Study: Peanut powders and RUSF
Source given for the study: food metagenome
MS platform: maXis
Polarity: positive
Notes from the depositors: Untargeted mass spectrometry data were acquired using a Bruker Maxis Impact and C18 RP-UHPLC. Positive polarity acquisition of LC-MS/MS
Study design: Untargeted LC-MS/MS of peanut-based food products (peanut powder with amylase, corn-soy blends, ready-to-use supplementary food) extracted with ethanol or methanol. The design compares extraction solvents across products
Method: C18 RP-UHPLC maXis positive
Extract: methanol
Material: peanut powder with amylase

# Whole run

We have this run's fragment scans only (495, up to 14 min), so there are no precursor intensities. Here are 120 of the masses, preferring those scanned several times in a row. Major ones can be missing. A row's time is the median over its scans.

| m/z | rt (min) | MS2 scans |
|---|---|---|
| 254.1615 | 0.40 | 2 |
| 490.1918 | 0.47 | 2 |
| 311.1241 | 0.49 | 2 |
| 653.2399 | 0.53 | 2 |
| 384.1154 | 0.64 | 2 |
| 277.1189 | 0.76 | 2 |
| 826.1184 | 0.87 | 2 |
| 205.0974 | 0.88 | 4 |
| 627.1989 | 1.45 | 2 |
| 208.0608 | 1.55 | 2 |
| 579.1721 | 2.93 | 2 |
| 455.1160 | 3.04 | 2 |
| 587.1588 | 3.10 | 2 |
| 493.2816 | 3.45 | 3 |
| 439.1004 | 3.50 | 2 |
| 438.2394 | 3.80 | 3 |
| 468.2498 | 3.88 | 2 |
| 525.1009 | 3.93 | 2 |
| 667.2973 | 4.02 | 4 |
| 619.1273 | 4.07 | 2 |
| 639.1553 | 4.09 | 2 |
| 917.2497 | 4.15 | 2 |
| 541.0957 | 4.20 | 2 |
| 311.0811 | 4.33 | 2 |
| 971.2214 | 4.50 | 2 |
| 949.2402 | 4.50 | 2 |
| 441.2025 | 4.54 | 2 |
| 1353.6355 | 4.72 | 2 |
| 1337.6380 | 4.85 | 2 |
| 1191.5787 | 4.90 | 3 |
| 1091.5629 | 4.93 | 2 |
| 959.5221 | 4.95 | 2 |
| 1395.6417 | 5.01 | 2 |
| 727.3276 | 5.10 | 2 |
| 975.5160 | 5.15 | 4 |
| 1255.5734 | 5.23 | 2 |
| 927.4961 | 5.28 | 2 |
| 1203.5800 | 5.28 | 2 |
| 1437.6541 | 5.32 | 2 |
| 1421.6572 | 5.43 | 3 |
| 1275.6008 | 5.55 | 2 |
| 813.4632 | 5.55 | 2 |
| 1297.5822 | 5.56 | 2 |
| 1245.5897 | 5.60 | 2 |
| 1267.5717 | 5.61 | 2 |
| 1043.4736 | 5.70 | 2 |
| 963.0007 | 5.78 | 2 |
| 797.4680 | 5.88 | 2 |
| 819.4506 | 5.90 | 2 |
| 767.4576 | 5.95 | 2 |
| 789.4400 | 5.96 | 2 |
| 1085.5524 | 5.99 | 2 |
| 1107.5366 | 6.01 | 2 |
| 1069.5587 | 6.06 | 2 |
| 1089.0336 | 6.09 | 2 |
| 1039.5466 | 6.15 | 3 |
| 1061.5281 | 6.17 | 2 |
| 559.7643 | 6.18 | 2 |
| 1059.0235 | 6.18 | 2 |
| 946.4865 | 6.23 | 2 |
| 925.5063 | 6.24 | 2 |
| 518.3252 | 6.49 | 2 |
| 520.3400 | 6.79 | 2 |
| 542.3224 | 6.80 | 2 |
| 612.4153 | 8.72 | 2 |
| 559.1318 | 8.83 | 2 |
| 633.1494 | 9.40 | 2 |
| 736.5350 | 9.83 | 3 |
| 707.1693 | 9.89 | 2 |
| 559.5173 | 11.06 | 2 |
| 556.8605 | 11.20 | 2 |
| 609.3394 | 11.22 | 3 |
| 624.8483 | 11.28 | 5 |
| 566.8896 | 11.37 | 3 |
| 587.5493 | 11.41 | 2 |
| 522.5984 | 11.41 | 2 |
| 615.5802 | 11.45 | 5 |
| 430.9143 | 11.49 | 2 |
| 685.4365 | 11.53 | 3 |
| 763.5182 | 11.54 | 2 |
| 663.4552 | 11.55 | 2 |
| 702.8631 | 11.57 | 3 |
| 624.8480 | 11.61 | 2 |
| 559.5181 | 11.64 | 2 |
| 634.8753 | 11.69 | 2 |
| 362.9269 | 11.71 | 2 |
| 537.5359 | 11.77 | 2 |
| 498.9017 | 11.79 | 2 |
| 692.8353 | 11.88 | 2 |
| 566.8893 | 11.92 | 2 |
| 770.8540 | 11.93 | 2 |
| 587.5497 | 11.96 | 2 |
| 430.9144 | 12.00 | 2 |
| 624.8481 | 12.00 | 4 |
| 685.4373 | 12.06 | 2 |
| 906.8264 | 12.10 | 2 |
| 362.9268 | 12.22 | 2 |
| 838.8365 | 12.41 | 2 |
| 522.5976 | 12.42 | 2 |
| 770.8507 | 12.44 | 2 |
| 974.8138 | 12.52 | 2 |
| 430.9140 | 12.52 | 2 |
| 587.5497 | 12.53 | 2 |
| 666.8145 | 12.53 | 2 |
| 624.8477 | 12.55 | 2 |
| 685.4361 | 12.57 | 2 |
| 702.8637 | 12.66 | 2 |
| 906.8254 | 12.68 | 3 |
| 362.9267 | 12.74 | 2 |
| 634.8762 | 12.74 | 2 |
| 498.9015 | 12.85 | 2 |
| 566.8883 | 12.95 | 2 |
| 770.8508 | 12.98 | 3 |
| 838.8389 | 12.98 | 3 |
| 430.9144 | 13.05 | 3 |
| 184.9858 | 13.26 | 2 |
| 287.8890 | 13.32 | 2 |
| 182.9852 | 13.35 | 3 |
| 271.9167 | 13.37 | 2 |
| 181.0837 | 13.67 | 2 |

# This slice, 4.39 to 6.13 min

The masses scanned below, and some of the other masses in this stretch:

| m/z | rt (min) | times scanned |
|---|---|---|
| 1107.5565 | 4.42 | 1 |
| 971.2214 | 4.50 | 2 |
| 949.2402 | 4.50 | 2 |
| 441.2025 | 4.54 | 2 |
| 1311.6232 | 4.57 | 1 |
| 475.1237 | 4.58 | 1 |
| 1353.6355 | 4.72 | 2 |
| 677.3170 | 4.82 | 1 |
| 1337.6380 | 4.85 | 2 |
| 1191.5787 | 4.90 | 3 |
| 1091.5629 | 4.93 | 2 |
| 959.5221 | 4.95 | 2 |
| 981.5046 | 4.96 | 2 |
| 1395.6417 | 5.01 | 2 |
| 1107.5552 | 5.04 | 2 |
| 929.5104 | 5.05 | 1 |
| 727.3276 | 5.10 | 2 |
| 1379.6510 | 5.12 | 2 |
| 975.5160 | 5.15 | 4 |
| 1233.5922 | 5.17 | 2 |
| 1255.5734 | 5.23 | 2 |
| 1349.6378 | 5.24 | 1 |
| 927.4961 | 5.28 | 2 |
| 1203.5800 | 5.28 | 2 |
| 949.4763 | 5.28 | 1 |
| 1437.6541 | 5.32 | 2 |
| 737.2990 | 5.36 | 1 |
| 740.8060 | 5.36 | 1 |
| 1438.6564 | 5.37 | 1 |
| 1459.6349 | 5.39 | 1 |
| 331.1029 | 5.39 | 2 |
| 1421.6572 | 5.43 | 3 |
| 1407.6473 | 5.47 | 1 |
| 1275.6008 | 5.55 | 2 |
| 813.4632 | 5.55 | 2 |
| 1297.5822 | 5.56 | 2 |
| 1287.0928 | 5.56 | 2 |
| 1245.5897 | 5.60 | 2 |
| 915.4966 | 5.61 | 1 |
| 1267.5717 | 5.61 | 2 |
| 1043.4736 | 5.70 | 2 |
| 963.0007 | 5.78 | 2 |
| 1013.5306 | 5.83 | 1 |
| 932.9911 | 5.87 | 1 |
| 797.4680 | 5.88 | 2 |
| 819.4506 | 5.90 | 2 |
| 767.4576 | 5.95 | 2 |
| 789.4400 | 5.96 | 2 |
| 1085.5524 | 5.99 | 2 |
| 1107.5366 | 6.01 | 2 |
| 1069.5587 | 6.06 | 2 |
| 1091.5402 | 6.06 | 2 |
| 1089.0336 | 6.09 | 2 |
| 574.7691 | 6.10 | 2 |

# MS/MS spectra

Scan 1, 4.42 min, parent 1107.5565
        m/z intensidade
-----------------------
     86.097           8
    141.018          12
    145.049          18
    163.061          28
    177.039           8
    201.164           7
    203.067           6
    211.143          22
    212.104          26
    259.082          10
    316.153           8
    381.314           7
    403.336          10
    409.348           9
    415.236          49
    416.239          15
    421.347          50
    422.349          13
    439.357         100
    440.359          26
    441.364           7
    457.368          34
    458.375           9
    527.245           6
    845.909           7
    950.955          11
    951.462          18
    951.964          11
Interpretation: [M+H]+ of C53H86O24; a weak lead is CC1(C)CC2C3=CCC4C5(C)CCC(OC6OC(C(=O)O)C(O)C(O)C6OC6OC(CO)C(O)C(O)C6O)C(C)(CO)C5CCC4(C)C3(C)CCC2(C)C(OC2OCC(O)C(O)C2OC2OC(CO)C(O)C(O)C2O)C1O or something close to it. Estimated probability 0.52.
Assigned peaks:
m/z 457.368 C30H49O3+
m/z 439.357 C30H47O2+
m/z 421.347 C30H45O+
m/z 409.348 C29H45O+
m/z 403.336 C30H43+
m/z 259.082 C11H15O7+
m/z 201.164 C15H21+
m/z 177.039 C6H9O6+
m/z 163.061 C6H11O5+
m/z 145.049 C6H9O4+
m/z 141.018 C6H5O4+

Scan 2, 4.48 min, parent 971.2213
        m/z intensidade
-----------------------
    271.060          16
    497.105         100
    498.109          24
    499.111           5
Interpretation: Composition C46H44NaO22+; not identified further. Estimated probability 0.98.
Assigned peaks:
m/z 271.060 C15H11O5+

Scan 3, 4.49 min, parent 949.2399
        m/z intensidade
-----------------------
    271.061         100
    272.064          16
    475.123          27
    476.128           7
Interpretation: Composition C46H45O22+; not identified further. Estimated probability 0.98.
Assigned peaks:
m/z 475.123 C23H23O11+
m/z 271.061 C15H11O5+
Candidates for C23H22O11 [2M+H]+, with the chance of each:
Acetylgenistin, CC(=O)OCC1OC(Oc2cc(O)c3c(=O)c(-c4ccc(O)cc4)coc3c2)C(O)C(O)C1O, p=7%
Apigenin 7-O-(6''-O-acetylglucoside), CC(=O)OCC1OC(Oc2cc(O)c3c(=O)cc(-c4ccc(O)cc4)oc3c2)C(O)C(O)C1O, p=4%
none of these, p=89%

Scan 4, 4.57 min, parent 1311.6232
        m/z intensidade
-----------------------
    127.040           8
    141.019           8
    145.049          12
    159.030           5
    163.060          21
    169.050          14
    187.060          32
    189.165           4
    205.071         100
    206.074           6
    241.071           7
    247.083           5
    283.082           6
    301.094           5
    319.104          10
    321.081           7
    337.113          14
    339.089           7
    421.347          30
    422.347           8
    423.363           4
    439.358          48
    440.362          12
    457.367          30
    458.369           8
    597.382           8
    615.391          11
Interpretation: Composition C61H99O30+; not identified further. Estimated probability 0.98. Class: Organooxygen compounds.
Assigned peaks:
m/z 457.367 C30H49O3+
m/z 439.358 C30H47O2+
m/z 423.363 C30H47O+
m/z 421.347 C30H45O+
m/z 337.113 C13H21O10+
m/z 319.104 C13H19O9+
m/z 301.094 C13H17O8+
m/z 283.082 C13H15O7+
m/z 241.071 C11H13O6+
m/z 205.071 C8H13O6+
m/z 189.165 C14H21+
m/z 187.060 C8H11O5+
m/z 169.050 C8H9O4+
m/z 159.030 C6H7O5+
m/z 145.049 C6H9O4+
m/z 141.019 C6H5O4+
m/z 127.040 C6H7O3+

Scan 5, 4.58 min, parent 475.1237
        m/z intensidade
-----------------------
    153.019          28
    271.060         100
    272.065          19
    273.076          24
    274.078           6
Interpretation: Likely Apigenin 7-O-(6''-O-acetylglucoside), CC(=O)OCC1OC(Oc2cc(O)c3c(=O)cc(-c4ccc(O)cc4)oc3c2)C(O)C(O)C1O or a close isomer (C23H22O11, [M+H]+). Estimated probability 0.72. Class: Flavonoids.
Assigned peaks:
m/z 273.076 C15H13O5+
m/z 271.060 C15H11O5+
m/z 153.019 C7H5O4+

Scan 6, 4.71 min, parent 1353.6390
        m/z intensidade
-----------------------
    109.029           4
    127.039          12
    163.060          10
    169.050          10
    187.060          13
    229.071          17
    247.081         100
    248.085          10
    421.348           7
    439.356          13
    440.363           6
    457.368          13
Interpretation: Composition C63H101O31+; not identified further. Estimated probability 0.90. Class: Organooxygen compounds.
Assigned peaks:
m/z 457.368 C30H49O3+
m/z 421.348 C30H45O+
m/z 247.081 C10H15O7+
m/z 229.071 C10H13O6+
m/z 187.060 C8H11O5+
m/z 169.050 C8H9O4+
m/z 163.060 C6H11O5+
m/z 127.039 C6H7O3+
m/z 109.029 C6H5O2+

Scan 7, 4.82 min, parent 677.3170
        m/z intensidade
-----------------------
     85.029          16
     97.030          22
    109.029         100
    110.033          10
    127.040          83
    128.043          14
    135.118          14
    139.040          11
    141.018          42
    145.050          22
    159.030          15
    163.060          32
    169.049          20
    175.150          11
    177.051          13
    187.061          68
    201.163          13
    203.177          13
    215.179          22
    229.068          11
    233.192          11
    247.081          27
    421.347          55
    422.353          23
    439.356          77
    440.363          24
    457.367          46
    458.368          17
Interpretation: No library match. Formula: undetermined. Low-mass fragments fit 145.050 C6H9O4+, 135.118 C10H15+, 127.040 C6H7O3+, 109.029 C6H5O2+, 85.029 C4H5O2+.

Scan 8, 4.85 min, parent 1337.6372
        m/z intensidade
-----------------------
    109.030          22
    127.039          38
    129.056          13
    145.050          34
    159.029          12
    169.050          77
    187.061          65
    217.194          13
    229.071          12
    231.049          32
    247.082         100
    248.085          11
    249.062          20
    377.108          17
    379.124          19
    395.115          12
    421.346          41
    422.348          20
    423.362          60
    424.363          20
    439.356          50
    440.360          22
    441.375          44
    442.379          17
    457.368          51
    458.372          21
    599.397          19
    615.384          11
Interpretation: Composition C63H101O30+; not identified further. Estimated probability 0.99.
Assigned peaks:
m/z 457.368 C30H49O3+
m/z 441.375 C30H49O2+
m/z 423.362 C30H47O+
m/z 395.115 C22H19O7+
m/z 379.124 C15H23O11+
m/z 377.108 C15H21O11+
m/z 247.082 C10H15O7+
m/z 229.071 C10H13O6+
m/z 187.061 C8H11O5+
m/z 169.050 C8H9O4+
m/z 159.029 C6H7O5+
m/z 145.050 C6H9O4+
m/z 129.056 C6H9O3+
m/z 127.039 C6H7O3+
m/z 109.030 C6H5O2+

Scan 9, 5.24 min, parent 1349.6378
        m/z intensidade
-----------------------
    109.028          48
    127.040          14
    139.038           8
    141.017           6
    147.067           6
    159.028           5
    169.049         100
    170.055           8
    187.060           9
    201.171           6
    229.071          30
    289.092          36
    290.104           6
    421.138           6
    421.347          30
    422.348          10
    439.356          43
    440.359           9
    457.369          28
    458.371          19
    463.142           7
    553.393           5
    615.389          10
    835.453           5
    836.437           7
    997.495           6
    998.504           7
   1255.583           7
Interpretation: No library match. Formula: undetermined. Low-mass fragments fit 127.040 C6H7O3+, 109.028 C6H5O2+.

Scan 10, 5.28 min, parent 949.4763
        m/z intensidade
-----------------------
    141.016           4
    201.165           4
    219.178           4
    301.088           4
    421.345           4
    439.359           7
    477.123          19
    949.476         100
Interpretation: Best ion formula, uncertain: C47H74NaO18+. Estimated probability 0.81.
Assigned peaks:
m/z 949.476 C47H74NaO18+ precursor
m/z 477.123 C17H26NaO14+
m/z 439.359 C30H47O2+
m/z 421.345 C28H46NaO+
m/z 301.088 C20H13O3+
m/z 201.165 C15H21+
m/z 141.016 C4H6NaO4+
Candidates for C47H74O18 [M+Na]+, with the chance of each:
CC1OC(OC2C(OC3CCC4(C)C(CCC5(C)C4CC=C4C6CC(C)(C)CCC6(C(=O)O)CCC45C)C3(C)CO)OCC(O)C2OC2OC(C(=O)O)C(O)C(O)C2O)C(O)C(O)C1O, p=6%
CC1OC(OC2CCC3(C)C(CCC4(C)C3CC=C3C5CC(C)(C)CCC5(C(=O)O)CCC34C)C2(C)CO)C(OC2OCC(O)C(OC3OC(C(=O)O)C(O)C(O)C3O)C2O)C(O)C1O (in silico), p=4%
CC1OC(OC2C(OC3C(OC4CCC5(C)C(CCC6(C)C5CC=C5C7CC(C)(CO)CC(=O)C7(C)CCC56C)C4(C)CO)OC(C(=O)O)C(O)C3O)OCC(O)C2O)C(O)C(O)C1O, p=4%
none of these, p=86%

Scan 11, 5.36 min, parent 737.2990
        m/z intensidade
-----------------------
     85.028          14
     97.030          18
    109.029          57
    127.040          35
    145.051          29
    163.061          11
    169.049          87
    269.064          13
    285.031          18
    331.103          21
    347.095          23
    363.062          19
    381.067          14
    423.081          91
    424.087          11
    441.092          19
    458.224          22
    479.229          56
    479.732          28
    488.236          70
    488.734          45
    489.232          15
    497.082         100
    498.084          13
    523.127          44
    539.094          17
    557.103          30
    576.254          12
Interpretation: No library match. Formula: undetermined. Low-mass fragments fit 163.061 C6H11O5+, 127.040 C6H7O3+, 109.029 C6H5O2+, 85.028 C4H5O2+.

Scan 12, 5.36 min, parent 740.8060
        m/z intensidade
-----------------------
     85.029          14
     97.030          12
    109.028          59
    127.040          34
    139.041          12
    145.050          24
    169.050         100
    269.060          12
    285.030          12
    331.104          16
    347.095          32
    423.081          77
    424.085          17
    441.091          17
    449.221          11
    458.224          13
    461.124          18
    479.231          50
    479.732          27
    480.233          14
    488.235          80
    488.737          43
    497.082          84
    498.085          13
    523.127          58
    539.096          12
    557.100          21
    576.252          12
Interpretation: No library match. Formula: undetermined. Low-mass fragments fit 145.050 C6H9O4+, 127.040 C6H7O3+, 109.028 C6H5O2+, 85.029 C4H5O2+.

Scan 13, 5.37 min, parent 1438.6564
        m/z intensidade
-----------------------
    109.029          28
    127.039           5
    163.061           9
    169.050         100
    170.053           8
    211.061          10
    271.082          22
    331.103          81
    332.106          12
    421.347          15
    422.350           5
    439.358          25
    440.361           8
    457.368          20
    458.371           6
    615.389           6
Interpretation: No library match. Formula: undetermined. Low-mass fragments fit 163.061 C6H11O5+, 127.039 C6H7O3+, 109.029 C6H5O2+.

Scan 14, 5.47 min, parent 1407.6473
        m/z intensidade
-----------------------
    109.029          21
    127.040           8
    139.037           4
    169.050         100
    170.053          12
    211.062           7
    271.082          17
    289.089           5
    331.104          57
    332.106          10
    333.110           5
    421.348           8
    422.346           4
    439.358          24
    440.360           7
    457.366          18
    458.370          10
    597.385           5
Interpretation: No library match. Formula: undetermined. Low-mass fragments fit 127.040 C6H7O3+, 109.029 C6H5O2+.

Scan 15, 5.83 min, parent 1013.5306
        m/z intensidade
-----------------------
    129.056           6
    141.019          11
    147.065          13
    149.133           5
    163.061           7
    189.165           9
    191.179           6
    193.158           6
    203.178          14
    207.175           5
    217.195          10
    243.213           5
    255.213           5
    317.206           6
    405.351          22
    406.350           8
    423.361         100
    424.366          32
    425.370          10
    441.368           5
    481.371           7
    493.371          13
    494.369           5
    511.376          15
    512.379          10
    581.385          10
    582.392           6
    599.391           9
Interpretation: C51H81O20+; most likely C51H80O20 as [M+H]+. No structure assigned.

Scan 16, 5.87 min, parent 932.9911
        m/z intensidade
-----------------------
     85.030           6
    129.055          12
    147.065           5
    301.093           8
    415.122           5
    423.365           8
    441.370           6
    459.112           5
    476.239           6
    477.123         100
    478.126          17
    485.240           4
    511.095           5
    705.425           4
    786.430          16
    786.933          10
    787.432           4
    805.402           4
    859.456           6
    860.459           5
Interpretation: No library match. Formula: undetermined. Losses from the precursor: C6H10O4 to 786.933. Low-mass fragments fit 129.055 C6H9O3+.

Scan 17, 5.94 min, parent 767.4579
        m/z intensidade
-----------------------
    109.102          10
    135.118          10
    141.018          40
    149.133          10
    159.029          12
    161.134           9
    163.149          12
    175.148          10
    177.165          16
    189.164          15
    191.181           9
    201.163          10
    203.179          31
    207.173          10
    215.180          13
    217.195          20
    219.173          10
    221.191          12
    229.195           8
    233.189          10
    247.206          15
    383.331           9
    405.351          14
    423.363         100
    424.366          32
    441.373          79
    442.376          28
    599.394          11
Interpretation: Likely Soyasaponin IV, CC1(C)CC(O)C2(C)CCC3(C)C(=CCC4C5(C)CCC(OC6OC(C(=O)O)C(O)C(O)C6OC6OCC(O)C(O)C6O)C(C)(CO)C5CCC43C)C2C1 or a close isomer (C41H66O13, [M+H]+). Estimated probability 0.85.
Assigned peaks:
m/z 599.394 C36H55O7+
m/z 441.373 C30H49O2+
m/z 423.363 C30H47O+
m/z 405.351 C30H45+
m/z 383.331 C27H43O+
m/z 247.206 C17H27O+
m/z 229.195 C17H25+
m/z 221.191 C15H25O+
m/z 217.195 C16H25+
m/z 215.180 C16H23+
m/z 203.179 C15H23+
m/z 191.181 C14H23+
m/z 189.164 C14H21+
m/z 177.165 C13H21+
m/z 175.148 C13H19+
m/z 163.149 C12H19+
m/z 159.029 C6H7O5+
m/z 149.133 C11H17+
m/z 141.018 C6H5O4+
m/z 135.118 C10H15+
m/z 109.102 C8H13+
Candidates for C41H66O13 [M+H]+, with the chance of each:
Soyasaponin IV, CC1(C)CC(O)C2(C)CCC3(C)C(=CCC4C5(C)CCC(OC6OC(C(=O)O)C(O)C(O)C6OC6OCC(O)C(O)C6O)C(C)(CO)C5CCC43C)C2C1, p=31%
CC1(C)CC(O)C2(C)CCC3(C)C(=CCC4C5(C)CCC(OC6OC(C(=O)O)C(O)C(O)C6OC6OC(CO)C(O)C6O)C(C)(CO)C5CCC43C)C2C1, p=5%
none of these, p=64%

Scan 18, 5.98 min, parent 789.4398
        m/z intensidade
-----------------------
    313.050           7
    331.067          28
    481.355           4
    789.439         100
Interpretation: Appears at about the same time as scan 17, and the two masses fit one molecule, C41H66O13, as [M+H]+ there and [M+Na]+ here. Likely Soyasaponin IV, CC1(C)CC(O)C2(C)CCC3(C)C(=CCC4C5(C)CCC(OC6OC(C(=O)O)C(O)C(O)C6OC6OCC(O)C(O)C6O)C(C)(CO)C5CCC43C)C2C1 or a close isomer (C41H66O13, [M+Na]+). Estimated probability 0.78.
Assigned peaks:
m/z 789.439 C41H66NaO13+ precursor
m/z 481.355 C28H49O6+
m/z 331.067 C13H15O10+
Candidates for C41H66O13 [M+Na]+, with the chance of each:
Soyasaponin IV, CC1(C)CC(O)C2(C)CCC3(C)C(=CCC4C5(C)CCC(OC6OC(C(=O)O)C(O)C(O)C6OC6OCC(O)C(O)C6O)C(C)(CO)C5CCC43C)C2C1, p=23%
none of these, p=77%

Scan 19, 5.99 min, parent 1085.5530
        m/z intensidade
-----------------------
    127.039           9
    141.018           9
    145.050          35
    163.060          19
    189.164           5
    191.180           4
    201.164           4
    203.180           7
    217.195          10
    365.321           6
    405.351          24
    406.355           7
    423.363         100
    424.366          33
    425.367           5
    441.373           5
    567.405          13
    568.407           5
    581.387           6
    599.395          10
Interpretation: Likely CC1=C(O)C(=O)CC(OC2CC(C)(C)CC3C4=CCC5C6(C)CCC(OC7OC(C(=O)O)C(O)C(O)C7OC7OC(CO)C(O)C(O)C7OC7OC(CO)C(O)C(O)C7O)C(C)(CO)C6CCC5(C)C4(C)CCC23C)O1 or a close isomer (C54H84O22, [M+H]+). Estimated probability 0.70. Class: Prenol lipids.
Assigned peaks:
m/z 599.395 C36H55O7+
m/z 441.373 C30H49O2+
m/z 423.363 C30H47O+
m/z 405.351 C30H45+
m/z 365.321 C27H41+
m/z 217.195 C16H25+
m/z 203.180 C15H23+
m/z 201.164 C15H21+
m/z 191.180 C14H23+
m/z 189.164 C14H21+
m/z 163.060 C6H11O5+
m/z 145.050 C6H9O4+
m/z 141.018 C6H5O4+
m/z 127.039 C6H7O3+

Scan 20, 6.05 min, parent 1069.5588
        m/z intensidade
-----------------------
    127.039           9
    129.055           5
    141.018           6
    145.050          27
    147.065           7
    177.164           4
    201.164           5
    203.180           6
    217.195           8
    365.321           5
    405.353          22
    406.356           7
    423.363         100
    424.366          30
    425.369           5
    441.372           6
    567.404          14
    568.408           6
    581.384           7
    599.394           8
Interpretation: Likely Soyasaponin bg, CC1=C(O)C(=O)CC(OC2CC(C)(C)CC3C4=CCC5C6(C)CCC(OC7OC(C(=O)O)C(O)C(O)C7OC7OC(CO)C(O)C(O)C7OC7OC(C)C(O)C(O)C7O)C(C)(CO)C6CCC5(C)C4(C)CCC23C)O1 or a close isomer (C54H84O21, [M+H]+). Estimated probability 0.72.
Assigned peaks:
m/z 599.394 C36H55O7+
m/z 423.363 C30H47O+
m/z 405.353 C30H45+
m/z 365.321 C27H41+
m/z 217.195 C16H25+
m/z 203.180 C15H23+
m/z 201.164 C15H21+
m/z 177.164 C13H21+
m/z 147.065 C6H11O4+
m/z 145.050 C6H9O4+
m/z 141.018 C6H5O4+
m/z 129.055 C6H9O3+
m/z 127.039 C6H7O3+

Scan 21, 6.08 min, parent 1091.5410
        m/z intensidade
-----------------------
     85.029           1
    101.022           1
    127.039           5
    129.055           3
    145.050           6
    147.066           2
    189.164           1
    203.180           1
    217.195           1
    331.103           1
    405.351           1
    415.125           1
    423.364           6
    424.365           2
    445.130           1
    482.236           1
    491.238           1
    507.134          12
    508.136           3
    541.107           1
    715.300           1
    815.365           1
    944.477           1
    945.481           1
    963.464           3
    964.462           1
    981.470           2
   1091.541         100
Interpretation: Appears at about the same time as scan 20, and together they fit one molecule, C54H84O21, as [M+H]+ there and [M+Na]+ here. Likely Soyasaponin bg, CC1=C(O)C(=O)CC(OC2CC(C)(C)CC3C4=CCC5C6(C)CCC(OC7OC(C(=O)O)C(O)C(O)C7OC7OC(CO)C(O)C(O)C7OC7OC(C)C(O)C(O)C7O)C(C)(CO)C6CCC5(C)C4(C)CCC23C)O1 or a close isomer (C54H84O21, [M+Na]+). Estimated probability 0.79. Class: Prenol lipids.
Assigned peaks:
m/z 1091.541 C54H84NaO21+ precursor
m/z 963.464 C49H71O19+
m/z 507.134 C18H28NaO15+
m/z 491.238 C37H31O+
m/z 445.130 C26H21O7+
m/z 423.364 C30H47O+
m/z 415.125 C18H23O11+
m/z 331.103 C14H19O9+
m/z 217.195 C16H25+
m/z 203.180 C15H23+
m/z 189.164 C14H21+
m/z 147.066 C6H11O4+
m/z 145.050 C6H9O4+
m/z 129.055 C6H9O3+
m/z 127.039 C6H7O3+
m/z 85.029 C4H5O2+

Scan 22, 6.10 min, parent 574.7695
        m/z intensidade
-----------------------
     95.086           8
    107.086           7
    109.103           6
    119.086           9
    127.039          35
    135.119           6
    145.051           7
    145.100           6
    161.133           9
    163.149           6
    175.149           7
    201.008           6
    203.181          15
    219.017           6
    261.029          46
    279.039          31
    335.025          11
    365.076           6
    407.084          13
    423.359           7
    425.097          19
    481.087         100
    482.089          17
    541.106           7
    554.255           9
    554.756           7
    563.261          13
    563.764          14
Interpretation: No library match. Formula: undetermined. Low-mass fragments fit 163.149 C12H19+, 161.133 C12H17+, 119.086 C9H11+, 107.086 C8H11+, 95.086 C7H11+.

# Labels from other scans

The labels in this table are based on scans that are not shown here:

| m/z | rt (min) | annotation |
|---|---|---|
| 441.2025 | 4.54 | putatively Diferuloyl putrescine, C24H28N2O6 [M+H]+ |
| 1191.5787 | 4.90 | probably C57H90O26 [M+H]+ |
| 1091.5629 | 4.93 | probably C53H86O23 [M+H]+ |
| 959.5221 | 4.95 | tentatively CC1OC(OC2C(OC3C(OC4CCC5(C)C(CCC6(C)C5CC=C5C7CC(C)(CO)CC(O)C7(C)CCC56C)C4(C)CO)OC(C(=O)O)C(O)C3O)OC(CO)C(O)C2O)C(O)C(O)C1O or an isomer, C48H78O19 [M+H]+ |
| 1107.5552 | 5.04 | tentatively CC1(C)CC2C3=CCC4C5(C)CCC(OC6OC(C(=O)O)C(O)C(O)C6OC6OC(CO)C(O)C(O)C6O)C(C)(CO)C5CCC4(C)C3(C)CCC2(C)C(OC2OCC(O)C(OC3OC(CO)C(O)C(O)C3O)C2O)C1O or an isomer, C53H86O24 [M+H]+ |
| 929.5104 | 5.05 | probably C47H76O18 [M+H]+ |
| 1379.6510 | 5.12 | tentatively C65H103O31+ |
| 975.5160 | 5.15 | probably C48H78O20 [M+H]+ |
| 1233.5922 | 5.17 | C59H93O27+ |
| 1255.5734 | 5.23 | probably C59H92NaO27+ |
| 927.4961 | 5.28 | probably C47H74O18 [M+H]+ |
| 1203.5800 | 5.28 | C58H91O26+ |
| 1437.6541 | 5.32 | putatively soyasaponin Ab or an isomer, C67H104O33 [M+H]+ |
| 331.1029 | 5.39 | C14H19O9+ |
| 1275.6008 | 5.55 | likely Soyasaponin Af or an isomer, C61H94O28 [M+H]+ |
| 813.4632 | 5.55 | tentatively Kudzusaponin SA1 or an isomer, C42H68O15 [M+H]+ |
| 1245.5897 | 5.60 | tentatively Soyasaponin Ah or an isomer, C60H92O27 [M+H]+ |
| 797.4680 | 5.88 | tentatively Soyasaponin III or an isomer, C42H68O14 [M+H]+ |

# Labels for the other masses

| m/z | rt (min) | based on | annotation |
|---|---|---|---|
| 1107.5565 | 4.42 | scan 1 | tentatively CC1(C)CC2C3=CCC4C5(C)CCC(OC6OC(C(=O)O)C(O)C(O)C6OC6OC(CO)C(O)C(O)C6O)C(C)(CO)C5CCC4(C)C3(C)CCC2(C)C(OC2OCC(O)C(O)C2OC2OC(CO)C(O)C(O)C2O)C1O or an isomer, C53H86O24 [M+H]+ |
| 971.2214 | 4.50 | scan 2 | C46H44NaO22+ |
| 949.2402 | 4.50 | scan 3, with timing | probably [2M+H]+ of the molecule that gives 475.1237 (likely Apigenin 7-O-(6''-O-acetylglucoside) or an isomer) |
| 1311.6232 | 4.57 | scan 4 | C61H99O30+ |
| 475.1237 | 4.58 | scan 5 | likely Apigenin 7-O-(6''-O-acetylglucoside) or an isomer, C23H22O11 [M+H]+ |
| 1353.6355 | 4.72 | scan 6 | C63H101O31+ |
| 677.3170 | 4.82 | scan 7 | unassigned |
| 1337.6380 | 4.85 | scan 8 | C63H101O30+ |
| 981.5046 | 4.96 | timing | probably [M+Na]+ of the molecule that gives 959.5221 (C48H78O19) |
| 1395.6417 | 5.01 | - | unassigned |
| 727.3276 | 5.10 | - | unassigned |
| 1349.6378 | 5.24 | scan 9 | unassigned |
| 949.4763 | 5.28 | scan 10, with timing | probably [M+Na]+ of the molecule that gives 927.4961 (C47H74O18) |
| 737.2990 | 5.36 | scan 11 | unassigned |
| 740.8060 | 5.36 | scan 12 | unassigned |
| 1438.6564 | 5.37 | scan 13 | unassigned |
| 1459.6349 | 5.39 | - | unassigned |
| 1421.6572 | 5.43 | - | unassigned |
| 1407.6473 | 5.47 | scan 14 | unassigned |
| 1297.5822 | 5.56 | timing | probably [M+Na]+ of the molecule that gives 1275.6008 (likely Soyasaponin Af or an isomer) |
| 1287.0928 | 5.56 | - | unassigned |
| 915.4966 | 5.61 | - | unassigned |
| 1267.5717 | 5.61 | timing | probably [M+Na]+ of the molecule that gives 1245.5897 (tentatively Soyasaponin Ah or an isomer) |
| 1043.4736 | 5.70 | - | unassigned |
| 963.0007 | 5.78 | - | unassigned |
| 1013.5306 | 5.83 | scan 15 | probably C51H80O20 [M+H]+ |
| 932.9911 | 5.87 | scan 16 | unassigned |
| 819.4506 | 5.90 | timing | probably [M+Na]+ of the molecule that gives 797.4680 (tentatively Soyasaponin III or an isomer) |
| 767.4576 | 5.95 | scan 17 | likely Soyasaponin IV or an isomer, C41H66O13 [M+H]+ |
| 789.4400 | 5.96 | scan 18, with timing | probably [M+Na]+ of the molecule that gives 767.4576 (likely Soyasaponin IV or an isomer) |
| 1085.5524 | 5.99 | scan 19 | likely CC1=C(O)C(=O)CC(OC2CC(C)(C)CC3C4=CCC5C6(C)CCC(OC7OC(C(=O)O)C(O)C(O)C7OC7OC(CO)C(O)C(O)C7OC7OC(CO)C(O)C(O)C7O)C(C)(CO)C6CCC5(C)C4(C)CCC23C)O1 or an isomer, C54H84O22 [M+H]+ |
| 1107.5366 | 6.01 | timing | probably [M+Na]+ of the molecule that gives 1085.5524 (C54H84O22) |
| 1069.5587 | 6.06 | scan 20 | likely Soyasaponin bg or an isomer, C54H84O21 [M+H]+ |
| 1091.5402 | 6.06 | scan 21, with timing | probably [M+Na]+ of the molecule that gives 1069.5587 (likely Soyasaponin bg or an isomer) |
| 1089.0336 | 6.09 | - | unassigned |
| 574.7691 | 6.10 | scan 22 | unassigned |

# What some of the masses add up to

- At 4.58 min, 2 masses probably come from one molecule, likely Apigenin 7-O-(6''-O-acetylglucoside) or an isomer (C23H22O11): 475.1237 [M+H]+ and 949.2402 [2M+H]+.
- At 4.95 min, 2 masses probably come from one molecule, tentatively CC1OC(OC2C(OC3C(OC4CCC5(C)C(CCC6(C)C5CC=C5C7CC(C)(CO)CC(O)C7(C)CCC56C)C4(C)CO)OC(C(=O)O)C(O)C3O)OC(CO)C(O)C2O)C(O)C(O)C1O or an isomer (C48H78O19): 959.5221 [M+H]+ and 981.5046 [M+Na]+.
- At 5.28 min, 2 masses probably come from one molecule, C47H74O18: 927.4961 [M+H]+ and 949.4763 [M+Na]+.
- At 5.55 min, 2 masses probably come from one molecule, likely Soyasaponin Af or an isomer (C61H94O28): 1275.6008 [M+H]+ and 1297.5822 [M+Na]+.
- At 5.60 min, 2 masses probably come from one molecule, tentatively Soyasaponin Ah or an isomer (C60H92O27): 1245.5897 [M+H]+ and 1267.5717 [M+Na]+.
- At 5.88 min, 2 masses probably come from one molecule, tentatively Soyasaponin III or an isomer (C42H68O14): 797.4680 [M+H]+ and 819.4506 [M+Na]+.
- At 5.95 min, 2 masses probably come from one molecule, likely Soyasaponin IV or an isomer (C41H66O13): 767.4576 [M+H]+ and 789.4400 [M+Na]+.
- At 5.99 min, 2 masses probably come from one molecule, likely CC1=C(O)C(=O)CC(OC2CC(C)(C)CC3C4=CCC5C6(C)CCC(OC7OC(C(=O)O)C(O)C(O)C7OC7OC(CO)C(O)C(O)C7OC7OC(CO)C(O)C(O)C7O)C(C)(CO)C6CCC5(C)C4(C)CCC23C)O1 or an isomer (C54H84O22): 1085.5524 [M+H]+ and 1107.5366 [M+Na]+.
- At 6.06 min, 2 masses probably come from one molecule, likely Soyasaponin bg or an isomer (C54H84O21): 1069.5587 [M+H]+ and 1091.5402 [M+Na]+.